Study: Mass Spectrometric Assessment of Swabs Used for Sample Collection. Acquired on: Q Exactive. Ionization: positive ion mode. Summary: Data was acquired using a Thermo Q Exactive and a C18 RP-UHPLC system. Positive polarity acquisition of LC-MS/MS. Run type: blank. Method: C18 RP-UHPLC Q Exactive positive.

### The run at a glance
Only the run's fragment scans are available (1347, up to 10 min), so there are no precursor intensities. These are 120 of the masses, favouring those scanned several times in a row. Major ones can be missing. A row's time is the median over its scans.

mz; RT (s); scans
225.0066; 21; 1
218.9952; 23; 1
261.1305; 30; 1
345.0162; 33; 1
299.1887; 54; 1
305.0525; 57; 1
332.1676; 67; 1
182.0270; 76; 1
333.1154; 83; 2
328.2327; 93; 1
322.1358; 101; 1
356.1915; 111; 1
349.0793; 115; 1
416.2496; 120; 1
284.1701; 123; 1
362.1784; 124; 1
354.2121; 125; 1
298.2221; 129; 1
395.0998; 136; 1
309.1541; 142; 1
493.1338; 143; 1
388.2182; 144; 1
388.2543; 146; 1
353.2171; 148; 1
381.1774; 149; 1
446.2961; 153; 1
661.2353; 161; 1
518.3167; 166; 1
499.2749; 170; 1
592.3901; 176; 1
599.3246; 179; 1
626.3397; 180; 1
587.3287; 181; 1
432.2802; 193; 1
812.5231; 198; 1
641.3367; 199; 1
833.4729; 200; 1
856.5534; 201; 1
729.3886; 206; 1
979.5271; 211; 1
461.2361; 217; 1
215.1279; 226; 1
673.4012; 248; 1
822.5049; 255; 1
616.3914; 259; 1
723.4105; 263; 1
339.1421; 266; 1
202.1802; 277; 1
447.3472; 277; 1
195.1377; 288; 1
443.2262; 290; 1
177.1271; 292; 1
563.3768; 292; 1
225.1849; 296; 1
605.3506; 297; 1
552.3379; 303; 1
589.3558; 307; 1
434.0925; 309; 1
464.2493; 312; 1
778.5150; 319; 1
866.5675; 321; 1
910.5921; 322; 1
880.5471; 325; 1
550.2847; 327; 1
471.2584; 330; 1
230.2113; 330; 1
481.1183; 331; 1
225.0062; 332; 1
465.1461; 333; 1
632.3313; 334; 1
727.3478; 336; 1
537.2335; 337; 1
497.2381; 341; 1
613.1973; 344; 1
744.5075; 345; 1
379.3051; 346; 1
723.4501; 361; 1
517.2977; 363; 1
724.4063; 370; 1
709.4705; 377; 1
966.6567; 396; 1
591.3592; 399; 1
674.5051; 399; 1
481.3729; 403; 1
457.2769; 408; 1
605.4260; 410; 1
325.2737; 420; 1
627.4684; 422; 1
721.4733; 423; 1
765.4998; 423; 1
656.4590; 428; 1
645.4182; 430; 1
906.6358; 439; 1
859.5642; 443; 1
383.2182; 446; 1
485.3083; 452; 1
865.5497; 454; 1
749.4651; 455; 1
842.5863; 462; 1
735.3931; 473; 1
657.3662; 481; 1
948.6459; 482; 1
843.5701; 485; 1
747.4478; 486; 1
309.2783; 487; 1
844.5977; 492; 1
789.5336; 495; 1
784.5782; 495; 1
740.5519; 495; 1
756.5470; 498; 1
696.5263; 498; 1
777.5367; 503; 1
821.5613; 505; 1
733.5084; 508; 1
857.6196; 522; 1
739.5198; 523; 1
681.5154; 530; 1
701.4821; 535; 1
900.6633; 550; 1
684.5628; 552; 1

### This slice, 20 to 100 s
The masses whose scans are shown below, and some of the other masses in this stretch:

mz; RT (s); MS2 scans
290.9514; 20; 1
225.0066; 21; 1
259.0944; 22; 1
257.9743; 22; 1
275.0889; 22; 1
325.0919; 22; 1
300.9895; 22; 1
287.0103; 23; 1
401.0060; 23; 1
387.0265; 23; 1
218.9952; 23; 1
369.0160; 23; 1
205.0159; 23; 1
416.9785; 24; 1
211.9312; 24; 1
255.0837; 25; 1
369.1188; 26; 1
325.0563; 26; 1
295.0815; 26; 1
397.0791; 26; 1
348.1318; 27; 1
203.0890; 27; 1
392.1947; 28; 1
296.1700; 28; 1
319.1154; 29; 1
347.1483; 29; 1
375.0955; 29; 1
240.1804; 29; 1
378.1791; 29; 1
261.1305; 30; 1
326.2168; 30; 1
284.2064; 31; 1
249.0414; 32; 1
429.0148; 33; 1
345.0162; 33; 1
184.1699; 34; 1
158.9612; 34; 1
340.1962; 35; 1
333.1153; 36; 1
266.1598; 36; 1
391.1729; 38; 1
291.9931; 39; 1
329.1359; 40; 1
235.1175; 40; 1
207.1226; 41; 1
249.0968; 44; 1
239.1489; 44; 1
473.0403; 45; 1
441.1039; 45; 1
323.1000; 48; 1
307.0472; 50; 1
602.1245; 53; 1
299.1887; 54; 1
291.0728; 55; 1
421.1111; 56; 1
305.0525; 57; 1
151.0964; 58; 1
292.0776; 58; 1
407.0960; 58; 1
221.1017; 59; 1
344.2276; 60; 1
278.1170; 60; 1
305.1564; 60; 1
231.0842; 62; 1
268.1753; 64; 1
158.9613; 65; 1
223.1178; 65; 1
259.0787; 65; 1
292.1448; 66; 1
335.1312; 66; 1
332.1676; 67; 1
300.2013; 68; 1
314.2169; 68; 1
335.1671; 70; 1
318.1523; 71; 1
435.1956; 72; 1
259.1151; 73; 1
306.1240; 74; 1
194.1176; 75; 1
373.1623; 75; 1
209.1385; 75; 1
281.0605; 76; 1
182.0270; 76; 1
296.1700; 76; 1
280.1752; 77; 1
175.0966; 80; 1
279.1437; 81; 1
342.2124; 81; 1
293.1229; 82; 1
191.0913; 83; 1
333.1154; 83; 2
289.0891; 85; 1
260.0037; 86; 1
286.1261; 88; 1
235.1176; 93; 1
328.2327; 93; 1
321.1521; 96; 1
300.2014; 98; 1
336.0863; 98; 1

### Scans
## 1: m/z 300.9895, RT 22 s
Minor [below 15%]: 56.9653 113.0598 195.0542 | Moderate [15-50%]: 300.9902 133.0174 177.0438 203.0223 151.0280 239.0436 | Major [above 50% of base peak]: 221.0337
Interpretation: Probably not a sample metabolite as such: calcium adduct ion, CaC6H13O9S+.

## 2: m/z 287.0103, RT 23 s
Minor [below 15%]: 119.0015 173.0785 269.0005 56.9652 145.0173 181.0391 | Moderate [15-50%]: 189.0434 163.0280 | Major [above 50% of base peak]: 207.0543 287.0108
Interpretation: Reads as metal adduct ion.

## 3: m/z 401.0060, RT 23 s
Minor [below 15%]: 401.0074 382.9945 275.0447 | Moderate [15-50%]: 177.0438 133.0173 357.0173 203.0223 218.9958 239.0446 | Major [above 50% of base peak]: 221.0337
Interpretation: Reads as metal adduct ion.

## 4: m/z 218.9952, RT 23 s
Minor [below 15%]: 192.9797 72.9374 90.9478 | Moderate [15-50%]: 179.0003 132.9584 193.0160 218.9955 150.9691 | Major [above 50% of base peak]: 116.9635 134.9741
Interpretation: Reads as inorganic or metal-containing ion.

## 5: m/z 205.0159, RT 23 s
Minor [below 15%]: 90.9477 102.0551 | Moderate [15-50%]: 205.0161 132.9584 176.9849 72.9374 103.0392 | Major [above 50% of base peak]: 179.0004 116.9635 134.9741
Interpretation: Probably not a sample metabolite as such: iron adduct ion, FeC6H13O4+.

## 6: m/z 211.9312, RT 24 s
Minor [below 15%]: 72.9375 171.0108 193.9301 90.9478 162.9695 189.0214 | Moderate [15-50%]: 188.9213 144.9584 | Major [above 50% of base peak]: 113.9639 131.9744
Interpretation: Reads as inorganic or metal-containing ion.

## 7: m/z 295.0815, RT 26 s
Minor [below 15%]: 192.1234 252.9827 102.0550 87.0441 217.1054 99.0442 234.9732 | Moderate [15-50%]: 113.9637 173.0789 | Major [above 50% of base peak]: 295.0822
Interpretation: Low-mass fragments fit 102.0550 C4H8NO2+, 99.0442 C5H7O2+, 87.0441 C4H7O2+.

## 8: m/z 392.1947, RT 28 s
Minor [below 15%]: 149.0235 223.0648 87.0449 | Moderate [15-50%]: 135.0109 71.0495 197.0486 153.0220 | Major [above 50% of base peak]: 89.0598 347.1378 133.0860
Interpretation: Losses from the precursor: C2H7N to 347.1378. Low-mass fragments fit 89.0598 C4H9O2+, 71.0495 C4H7O+.

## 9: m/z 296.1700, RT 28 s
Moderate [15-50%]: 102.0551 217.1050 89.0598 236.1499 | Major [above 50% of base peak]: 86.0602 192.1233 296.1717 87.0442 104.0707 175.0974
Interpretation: Best ion formula, uncertain: C12H26NO7+. This spectrum alone may not be enough to confirm it.
Assigned peaks: 87.0442 C4H7O2+; 89.0598 C4H9O2+; 175.0974 C8H15O4+; 192.1233 C8H18NO4+; 236.1499 C10H22NO5+; 296.1717 C12H26NO7+ (precursor)

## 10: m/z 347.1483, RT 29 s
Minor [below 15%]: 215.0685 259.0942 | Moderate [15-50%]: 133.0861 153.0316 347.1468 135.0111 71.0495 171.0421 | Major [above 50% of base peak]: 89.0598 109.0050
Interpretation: Best ion formula, uncertain: C14H28KO7+. This ion alone may not settle the call.
Assigned peaks: 71.0495 C4H7O+; 89.0598 C4H9O2+; 109.0050 C4H6KO+; 153.0316 C6H10KO2+; 171.0421 C6H12KO3+; 215.0685 C8H16KO4+; 259.0942 C10H20KO5+; 347.1468 C14H28KO7+ (precursor)

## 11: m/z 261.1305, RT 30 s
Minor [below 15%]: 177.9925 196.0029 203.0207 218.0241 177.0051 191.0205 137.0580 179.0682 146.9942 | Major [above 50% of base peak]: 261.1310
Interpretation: Best ion formula, uncertain: C10H22NaO6+. This ion alone may not settle the call.

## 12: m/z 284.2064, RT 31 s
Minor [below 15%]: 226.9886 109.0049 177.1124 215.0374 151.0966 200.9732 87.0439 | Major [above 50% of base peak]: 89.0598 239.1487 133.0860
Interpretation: [M+NH4]+ of C12H26O6; best candidate, uncertain: 3,6,9,12,15-Pentaoxaheptadecan-1-ol, CCOCCOCCOCCOCCOCCO. Likely class: Organooxygen compounds.
Candidates for C12H26O6 [M+NH4]+, with the chance of each: 3,6,9,12,15-Pentaoxaheptadecan-1-ol, CCOCCOCCOCCOCCOCCO, p=0.54; not listed, p=0.46
Assigned peaks: 89.0598 C4H9O2+; 151.0966 C6H15O4+; 239.1487 C10H23O6+

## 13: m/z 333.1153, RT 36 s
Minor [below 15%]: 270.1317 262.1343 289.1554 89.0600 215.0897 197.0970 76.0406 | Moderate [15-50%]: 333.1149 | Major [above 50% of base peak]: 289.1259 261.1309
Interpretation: Losses from the precursor: CO2 to 289.1259. Low-mass fragments fit 89.0600 C4H9O2+. Candidate ion formulas, none certain: C18H21O4S+ 0.46; C12H22NaO9+ 0.33.

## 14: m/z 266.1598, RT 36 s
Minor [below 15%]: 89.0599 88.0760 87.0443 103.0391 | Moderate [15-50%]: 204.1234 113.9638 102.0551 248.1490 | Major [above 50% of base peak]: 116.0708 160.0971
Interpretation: Ion formula C11H24NO6+; adduct and structure open. Likely class: Carboxylic acids and derivatives.
Assigned peaks: 87.0443 C4H7O2+; 88.0760 C4H10NO+; 89.0599 C4H9O2+; 102.0551 C4H8NO2+; 103.0391 C4H7O3+; 116.0708 C5H10NO2+; 160.0971 C7H14NO3+; 204.1234 C9H18NO4+; 248.1490 C11H22NO5+

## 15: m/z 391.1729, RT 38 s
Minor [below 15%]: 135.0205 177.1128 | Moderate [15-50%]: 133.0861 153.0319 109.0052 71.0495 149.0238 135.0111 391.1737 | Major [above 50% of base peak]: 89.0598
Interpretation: Candidate ion formulas, none certain: C19H28NaO7+ 0.50; C14H32O10P+ 0.38; C16H32KO8+ 0.11. Top candidate: [M+Na]+ of C19H28O7. Assuming C19H28NaO7+: assigned ions: 153.0319 C9H6NaO+, 149.0238 C8H5O3+, 89.0598 C4H9O2+, 71.0495 C4H7O+.

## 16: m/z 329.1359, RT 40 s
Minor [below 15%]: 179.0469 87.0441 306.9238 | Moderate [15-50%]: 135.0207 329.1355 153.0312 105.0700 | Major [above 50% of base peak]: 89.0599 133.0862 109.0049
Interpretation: Low-mass fragments fit 105.0700 C8H9+, 89.0599 C4H9O2+, 87.0441 C4H7O2+. Candidate ion formulas, none certain: C12H26O8P+ 0.47; C17H22NaO5+ 0.18.

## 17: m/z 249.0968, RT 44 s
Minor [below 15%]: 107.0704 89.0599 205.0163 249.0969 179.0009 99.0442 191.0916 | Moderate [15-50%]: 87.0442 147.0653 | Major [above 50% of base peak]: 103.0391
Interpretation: Likely formula C10H16O7 ([M+H]+, ion C10H17O7+).
Candidates for C10H16O7 [M+H]+, with the chance of each: 1,4,7,10,13-pentaoxacyclopentadecane-2,6-dione, O=C1COCC(=O)OCCOCCOCCO1, p=0.19; 1,4,7,10,13-pentaoxacyclopentadecane-2,12-dione, O=C1COCCOCCOCC(=O)OCCO1, p=0.04; O=C1COCCOCCOCCOC(=O)CO1 (in silico), p=0.03; O=C1COCCOCC(=O)OCCOCCO1 (in silico), p=0.03; not listed, p=0.71
Assigned peaks: 87.0442 C4H7O2+; 89.0599 C4H9O2+; 99.0442 C5H7O2+; 103.0391 C4H7O3+; 107.0704 C4H11O3+; 147.0653 C6H11O4+; 191.0916 C8H15O5+; 249.0969 C10H17O7+ (precursor)

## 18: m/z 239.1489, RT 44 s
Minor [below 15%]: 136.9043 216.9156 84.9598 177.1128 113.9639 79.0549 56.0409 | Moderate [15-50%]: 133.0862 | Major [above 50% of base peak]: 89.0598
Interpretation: Likely pentaethylene glycol, OCCOCCOCCOCCOCCO (C10H22O6, [M+H]+). Likely class: Organooxygen compounds. This scan alone may not settle the call.
Candidates for C10H22O6 [M+H]+, with the chance of each: pentaethylene glycol, OCCOCCOCCOCCOCCO, p=0.83; not listed, p=0.17
Assigned peaks: 89.0598 C4H9O2+ (piece *CCOCCO)

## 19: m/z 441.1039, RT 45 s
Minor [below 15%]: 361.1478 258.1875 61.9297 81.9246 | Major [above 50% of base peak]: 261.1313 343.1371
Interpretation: Likely formula C14H26O12S ([M+Na]+, ion C14H26NaO12S+). This ion alone may not settle the call.
Assigned peaks: 261.1313 C10H22NaO6+; 343.1371 C14H24NaO8+; 361.1478 C14H26NaO9+

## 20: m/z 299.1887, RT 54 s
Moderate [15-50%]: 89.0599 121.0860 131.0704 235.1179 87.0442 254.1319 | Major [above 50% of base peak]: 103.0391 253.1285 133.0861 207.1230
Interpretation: Low-mass fragments fit 121.0860 C5H13O3+, 89.0599 C4H9O2+, 87.0442 C4H7O2+.

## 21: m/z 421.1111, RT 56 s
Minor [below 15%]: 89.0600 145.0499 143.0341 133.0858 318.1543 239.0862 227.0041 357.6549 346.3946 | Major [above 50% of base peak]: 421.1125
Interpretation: Low-mass fragments fit 145.0499 C6H9O4+, 143.0341 C6H7O4+, 89.0600 C4H9O2+. Candidate ion formulas, none certain: C20H21O10+ 0.32.

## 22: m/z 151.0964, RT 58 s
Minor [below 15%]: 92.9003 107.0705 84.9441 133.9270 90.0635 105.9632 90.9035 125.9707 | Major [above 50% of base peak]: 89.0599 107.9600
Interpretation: Likely formula C6H14O4 ([M+H]+, ion C6H15O4+). Likely class: Organooxygen compounds.
Candidates for C6H14O4 [M+H]+, with the chance of each: Triethylene glycol, OCCOCCOCCO, p=0.45; not listed, p=0.55
Assigned peaks: 89.0599 C4H9O2+; 107.0705 C4H11O3+

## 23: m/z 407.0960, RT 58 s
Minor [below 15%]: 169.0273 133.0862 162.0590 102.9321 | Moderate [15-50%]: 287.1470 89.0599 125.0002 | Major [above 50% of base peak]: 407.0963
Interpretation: Low-mass fragments fit 89.0599 C4H9O2+.

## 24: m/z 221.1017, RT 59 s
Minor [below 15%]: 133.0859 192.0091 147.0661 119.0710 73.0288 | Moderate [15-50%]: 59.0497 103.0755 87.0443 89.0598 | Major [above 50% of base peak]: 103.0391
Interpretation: Likely formula C9H16O6 ([M+H]+, ion C9H17O6+).
Assigned peaks: 59.0497 C3H7O+; 87.0443 C4H7O2+; 89.0598 C4H9O2+; 103.0391 C4H7O3+; 103.0755 C5H11O2+

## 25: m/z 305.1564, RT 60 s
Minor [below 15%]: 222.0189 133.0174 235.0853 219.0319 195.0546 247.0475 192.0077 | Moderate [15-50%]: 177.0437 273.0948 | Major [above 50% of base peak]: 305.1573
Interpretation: Best ion formula, uncertain: C12H26NaO7+. This ion alone may not settle the call.

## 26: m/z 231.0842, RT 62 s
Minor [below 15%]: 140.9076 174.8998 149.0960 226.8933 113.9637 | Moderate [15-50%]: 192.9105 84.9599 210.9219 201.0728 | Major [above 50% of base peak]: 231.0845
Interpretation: Losses from the precursor: CH2O to 201.0728.

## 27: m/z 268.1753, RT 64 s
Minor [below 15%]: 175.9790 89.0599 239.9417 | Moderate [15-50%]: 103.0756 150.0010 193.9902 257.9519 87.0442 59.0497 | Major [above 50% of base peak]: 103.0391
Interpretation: Likely formula C11H22O6 ([M+NH4]+, ion C11H26NO6+).
Assigned peaks: 59.0497 C3H7O+; 87.0442 C4H7O2+; 89.0599 C4H9O2+; 103.0391 C4H7O3+; 103.0756 C5H11O2+

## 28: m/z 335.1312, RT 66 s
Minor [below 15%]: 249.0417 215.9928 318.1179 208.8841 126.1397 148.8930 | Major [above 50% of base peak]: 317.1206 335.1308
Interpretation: Losses from the precursor: H2O to 317.1206. Candidate ion formulas, none certain: C18H23O4S+ 0.55. Top candidate: [M+H]+ of C18H22O4S.

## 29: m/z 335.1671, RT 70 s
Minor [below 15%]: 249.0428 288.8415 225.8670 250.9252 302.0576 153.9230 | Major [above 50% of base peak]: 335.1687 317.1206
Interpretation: Best ion formula, uncertain: C13H28NaO8+. This ion alone may not settle the call.

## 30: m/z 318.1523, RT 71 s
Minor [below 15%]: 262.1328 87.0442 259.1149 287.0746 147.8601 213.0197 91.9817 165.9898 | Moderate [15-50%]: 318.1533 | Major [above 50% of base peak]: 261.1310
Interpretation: Candidate ion formulas, none certain: C18H24NO2S+ 0.28; C12H25NNaO7+ 0.16.

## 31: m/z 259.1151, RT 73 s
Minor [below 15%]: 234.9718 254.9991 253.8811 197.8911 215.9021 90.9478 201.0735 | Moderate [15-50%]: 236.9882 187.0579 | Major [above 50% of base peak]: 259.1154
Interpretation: Best ion formula, uncertain: C10H20NaO6+. This ion alone may not settle the call.

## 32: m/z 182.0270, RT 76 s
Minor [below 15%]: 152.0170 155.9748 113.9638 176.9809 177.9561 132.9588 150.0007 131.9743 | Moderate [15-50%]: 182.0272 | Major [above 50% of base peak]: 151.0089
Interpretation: Likely formula C8H7NO2S ([M+H]+, ion C8H8NO2S+).
Candidates for C8H7NO2S [M+H]+, with the chance of each: 2-methoxy-1,2-benzothiazol-3-one, COn1sc2ccccc2c1=O, p=0.34; 3-methoxy-1,3-benzothiazol-2-one, COn1c(=O)sc2ccccc21, p=0.12; COOc1nc2ccccc2s1 (in silico), p=0.03; not listed, p=0.51
Assigned peaks: 113.9638 C3NO2S+; 150.0007 C7H4NOS+; 151.0089 C7H5NOS+•; 152.0170 C7H6NOS+; 182.0272 C8H8NO2S+ (precursor)

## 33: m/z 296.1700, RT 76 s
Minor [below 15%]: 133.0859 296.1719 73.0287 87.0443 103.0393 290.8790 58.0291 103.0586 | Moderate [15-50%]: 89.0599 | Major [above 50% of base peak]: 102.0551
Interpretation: Ion formula C12H26NO7+; adduct and structure open. Likely class: Carboxylic acids and derivatives.
Assigned peaks: 73.0287 C3H5O2+; 89.0599 C4H9O2+; 102.0551 C4H8NO2+; 296.1719 C12H26NO7+ (precursor)

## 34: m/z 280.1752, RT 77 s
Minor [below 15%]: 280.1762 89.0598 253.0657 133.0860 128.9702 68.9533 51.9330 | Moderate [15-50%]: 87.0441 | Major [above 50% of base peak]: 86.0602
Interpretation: Likely formula C12H25NO6 ([M+H]+, ion C12H26NO6+).
Candidates for C12H25NO6 [M+H]+, with the chance of each: NCCCC(=O)OCCOCCOCCOCCO, p=0.36; CC(=O)NCCOCCOCCOCCOCCO (in silico), p=0.08; 4-[2-[2-[2-(2-hydroxyethoxy)ethoxy]ethoxy]ethoxy]butanamide, NC(=O)CCCOCCOCCOCCOCCO, p=0.05; not listed, p=0.51
Assigned peaks: 86.0602 C4H8NO+; 87.0441 C4H7O2+; 89.0598 C4H9O2+; 280.1762 C12H26NO6+ (precursor)

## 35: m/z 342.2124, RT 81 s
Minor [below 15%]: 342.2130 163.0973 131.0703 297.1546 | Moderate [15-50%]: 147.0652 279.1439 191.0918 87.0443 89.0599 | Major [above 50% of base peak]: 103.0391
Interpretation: Likely formula C14H28O8 ([M+NH4]+, ion C14H32NO8+).
Candidates for C14H28O8 [M+NH4]+, with the chance of each: CCOC(=O)COCCOCCOCCOCCOCCO, p=0.07; CCOC(COCCOCCOCCOCC(=O)O)OCC (in silico), p=0.05; not listed, p=0.88
Assigned peaks: 87.0443 C4H7O2+; 89.0599 C4H9O2+; 103.0391 C4H7O3+; 147.0652 C6H11O4+; 163.0973 C7H15O4+; 279.1439 C12H23O7+; 342.2130 C14H32NO8+ (precursor)

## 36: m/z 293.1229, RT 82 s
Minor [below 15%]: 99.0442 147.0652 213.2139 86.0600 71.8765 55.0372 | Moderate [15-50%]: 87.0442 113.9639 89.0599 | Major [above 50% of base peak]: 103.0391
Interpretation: Likely formula C12H20O8 ([M+H]+, ion C12H21O8+). Likely class: Carboxylic acids and derivatives.
Candidates for C12H20O8 [M+H]+, with the chance of each: 1,4,7,10,13,16-hexaoxacyclooctadecane-2,11-dione, O=C1COCCOCCOC(=O)COCCOCCO1, p=0.16; 1,4,7,10,13,16-hexaoxacyclooctadecane-2,6-dione, O=C1COCC(=O)OCCOCCOCCOCCO1, p=0.14; 1,4,7,10,13,16-hexaoxacyclooctadecane-2,9-dione, O=C1COCCOCC(=O)OCCOCCOCCO1, p=0.05; not listed, p=0.65
Assigned peaks: 87.0442 C4H7O2+; 89.0599 C4H9O2+; 99.0442 C5H7O2+; 103.0391 C4H7O3+; 147.0652 C6H11O4+

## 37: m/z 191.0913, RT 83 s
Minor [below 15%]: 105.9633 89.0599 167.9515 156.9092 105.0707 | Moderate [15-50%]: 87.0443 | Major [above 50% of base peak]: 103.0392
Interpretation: Ion formula C8H15O5+; adduct and structure open.
Candidates for C8H14O5 [M+H]+, with the chance of each: 2-(1,3-dioxolan-2-ylmethoxymethyl)-1,3-dioxolane, C1COC(COCC2OCCO2)O1, p=0.16; 2-[2-[2-(2-hydroxyethoxy)ethenoxy]ethenoxy]ethanol, OCCOC=COC=COCCO, p=0.04; not listed, p=0.80
Assigned peaks: 87.0443 C4H7O2+; 89.0599 C4H9O2+; 103.0392 C4H7O3+

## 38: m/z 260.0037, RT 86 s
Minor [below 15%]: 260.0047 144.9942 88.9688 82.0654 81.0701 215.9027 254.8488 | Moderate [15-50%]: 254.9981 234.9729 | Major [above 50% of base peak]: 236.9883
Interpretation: Reads as inorganic or metal-containing ion.

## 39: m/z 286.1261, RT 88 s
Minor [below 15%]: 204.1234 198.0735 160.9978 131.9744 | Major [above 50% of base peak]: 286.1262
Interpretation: Ion formula C11H21NNaO6+; adduct and structure open. This scan alone may not settle the call.
Assigned peaks: 198.0735 C7H13NNaO4+; 204.1234 C9H18NO4+; 286.1262 C11H21NNaO6+ (precursor)

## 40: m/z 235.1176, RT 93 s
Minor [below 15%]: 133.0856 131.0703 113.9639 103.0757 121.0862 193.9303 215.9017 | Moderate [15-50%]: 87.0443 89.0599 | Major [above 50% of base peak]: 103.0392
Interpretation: Likely formula C10H18O6 ([M+H]+, ion C10H19O6+).
Candidates, with the chance of each: O=C1COCCOCCOCCOCCO1 as [M+H]+ (in silico), p=0.12; O=C(CO)OCCOCCOCCOCCO as [M+H-H2O]+, p=0.05; not listed, p=0.83
Assigned peaks: 87.0443 C4H7O2+; 89.0599 C4H9O2+; 103.0392 C4H7O3+; 103.0757 C5H11O2+; 121.0862 C5H13O3+; 131.0703 C6H11O3+

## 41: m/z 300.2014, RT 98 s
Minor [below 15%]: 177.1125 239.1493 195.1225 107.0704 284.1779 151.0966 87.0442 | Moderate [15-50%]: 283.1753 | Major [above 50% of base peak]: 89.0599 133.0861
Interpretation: [M+NH4]+ of C12H26O7: Hexaethylene glycol, OCCOCCOCCOCCOCCOCCO. Likely class: Organooxygen compounds.
Candidates for C12H26O7 [M+NH4]+, with the chance of each: Hexaethylene glycol, OCCOCCOCCOCCOCCOCCO, p=0.95; not listed, p=0.05
Assigned peaks: 89.0599 C4H9O2+ (piece *CCOCCO); 283.1753 C12H27O7+

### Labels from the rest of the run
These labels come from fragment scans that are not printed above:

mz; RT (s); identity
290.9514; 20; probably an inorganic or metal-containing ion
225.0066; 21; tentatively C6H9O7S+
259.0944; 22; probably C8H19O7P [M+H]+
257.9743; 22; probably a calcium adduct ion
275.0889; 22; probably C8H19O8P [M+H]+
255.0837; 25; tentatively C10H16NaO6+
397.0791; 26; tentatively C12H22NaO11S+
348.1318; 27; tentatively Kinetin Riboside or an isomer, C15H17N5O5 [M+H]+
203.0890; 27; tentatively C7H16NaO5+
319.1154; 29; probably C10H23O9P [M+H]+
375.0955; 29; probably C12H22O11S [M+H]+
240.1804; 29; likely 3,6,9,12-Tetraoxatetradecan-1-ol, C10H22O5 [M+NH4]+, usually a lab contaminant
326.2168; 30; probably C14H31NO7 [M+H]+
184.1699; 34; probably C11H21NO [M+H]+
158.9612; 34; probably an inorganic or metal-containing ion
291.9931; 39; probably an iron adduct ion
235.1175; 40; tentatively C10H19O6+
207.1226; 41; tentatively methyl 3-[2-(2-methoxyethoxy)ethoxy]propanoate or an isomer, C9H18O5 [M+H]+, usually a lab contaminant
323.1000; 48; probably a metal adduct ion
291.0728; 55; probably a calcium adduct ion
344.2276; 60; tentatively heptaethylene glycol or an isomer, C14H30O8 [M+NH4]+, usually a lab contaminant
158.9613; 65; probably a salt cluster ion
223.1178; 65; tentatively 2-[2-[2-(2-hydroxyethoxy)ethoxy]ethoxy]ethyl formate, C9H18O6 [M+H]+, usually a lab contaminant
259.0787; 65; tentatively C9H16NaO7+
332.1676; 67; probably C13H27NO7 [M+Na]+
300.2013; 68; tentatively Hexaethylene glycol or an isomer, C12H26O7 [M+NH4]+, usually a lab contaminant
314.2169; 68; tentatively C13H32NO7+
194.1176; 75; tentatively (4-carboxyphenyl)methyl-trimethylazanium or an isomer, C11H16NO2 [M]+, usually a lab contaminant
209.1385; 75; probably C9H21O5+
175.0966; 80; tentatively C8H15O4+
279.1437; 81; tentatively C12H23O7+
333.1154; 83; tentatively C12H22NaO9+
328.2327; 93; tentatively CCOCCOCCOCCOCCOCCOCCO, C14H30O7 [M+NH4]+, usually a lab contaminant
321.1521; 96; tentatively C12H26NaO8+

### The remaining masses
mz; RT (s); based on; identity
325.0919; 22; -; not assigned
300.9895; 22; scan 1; probably a calcium adduct ion
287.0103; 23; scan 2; probably a metal adduct ion
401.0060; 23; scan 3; probably a metal adduct ion
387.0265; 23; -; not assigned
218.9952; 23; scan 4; probably an inorganic or metal-containing ion
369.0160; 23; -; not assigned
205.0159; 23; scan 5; probably an iron adduct ion
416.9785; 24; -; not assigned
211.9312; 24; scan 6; probably an inorganic or metal-containing ion
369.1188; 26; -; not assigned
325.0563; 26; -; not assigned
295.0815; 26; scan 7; not assigned
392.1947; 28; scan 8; not assigned
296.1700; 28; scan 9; tentatively C12H26NO7+
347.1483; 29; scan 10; tentatively C14H28KO7+
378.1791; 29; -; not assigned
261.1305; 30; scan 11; tentatively C10H22NaO6+
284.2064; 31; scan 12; tentatively 3,6,9,12,15-Pentaoxaheptadecan-1-ol, C12H26O6 [M+NH4]+, usually a lab contaminant
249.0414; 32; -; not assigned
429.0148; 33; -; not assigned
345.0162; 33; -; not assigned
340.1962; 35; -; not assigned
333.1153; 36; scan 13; not assigned
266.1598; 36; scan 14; C11H24NO6+
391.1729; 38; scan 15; not assigned
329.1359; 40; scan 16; not assigned
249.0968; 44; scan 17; probably C10H16O7 [M+H]+
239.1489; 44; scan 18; likely pentaethylene glycol, C10H22O6 [M+H]+, usually a lab contaminant
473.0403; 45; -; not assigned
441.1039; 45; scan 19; probably C14H26O12S [M+Na]+
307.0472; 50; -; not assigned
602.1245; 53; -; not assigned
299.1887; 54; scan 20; not assigned
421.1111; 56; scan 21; not assigned
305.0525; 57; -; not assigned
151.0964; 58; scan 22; probably C6H14O4 [M+H]+
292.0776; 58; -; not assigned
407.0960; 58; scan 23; not assigned
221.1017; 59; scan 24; probably C9H16O6 [M+H]+
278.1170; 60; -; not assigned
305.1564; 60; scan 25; tentatively C12H26NaO7+
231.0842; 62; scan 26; not assigned
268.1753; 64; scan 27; probably C11H22O6 [M+NH4]+
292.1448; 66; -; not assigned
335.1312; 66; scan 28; not assigned
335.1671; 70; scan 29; tentatively C13H28NaO8+
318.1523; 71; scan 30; not assigned
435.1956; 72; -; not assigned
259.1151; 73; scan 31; tentatively C10H20NaO6+
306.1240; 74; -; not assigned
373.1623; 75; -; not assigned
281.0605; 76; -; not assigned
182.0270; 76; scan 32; probably C8H7NO2S [M+H]+
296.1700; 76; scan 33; C12H26NO7+
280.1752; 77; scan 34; probably C12H25NO6 [M+H]+
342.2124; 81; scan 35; probably C14H28O8 [M+NH4]+
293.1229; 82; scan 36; probably C12H20O8 [M+H]+
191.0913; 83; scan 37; C8H15O5+
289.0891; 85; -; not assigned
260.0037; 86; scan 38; probably an inorganic or metal-containing ion
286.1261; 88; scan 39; probably C11H21NNaO6+
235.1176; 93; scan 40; probably C10H18O6 [M+H]+
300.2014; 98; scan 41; Hexaethylene glycol, C12H26O7 [M+NH4]+, usually a lab contaminant
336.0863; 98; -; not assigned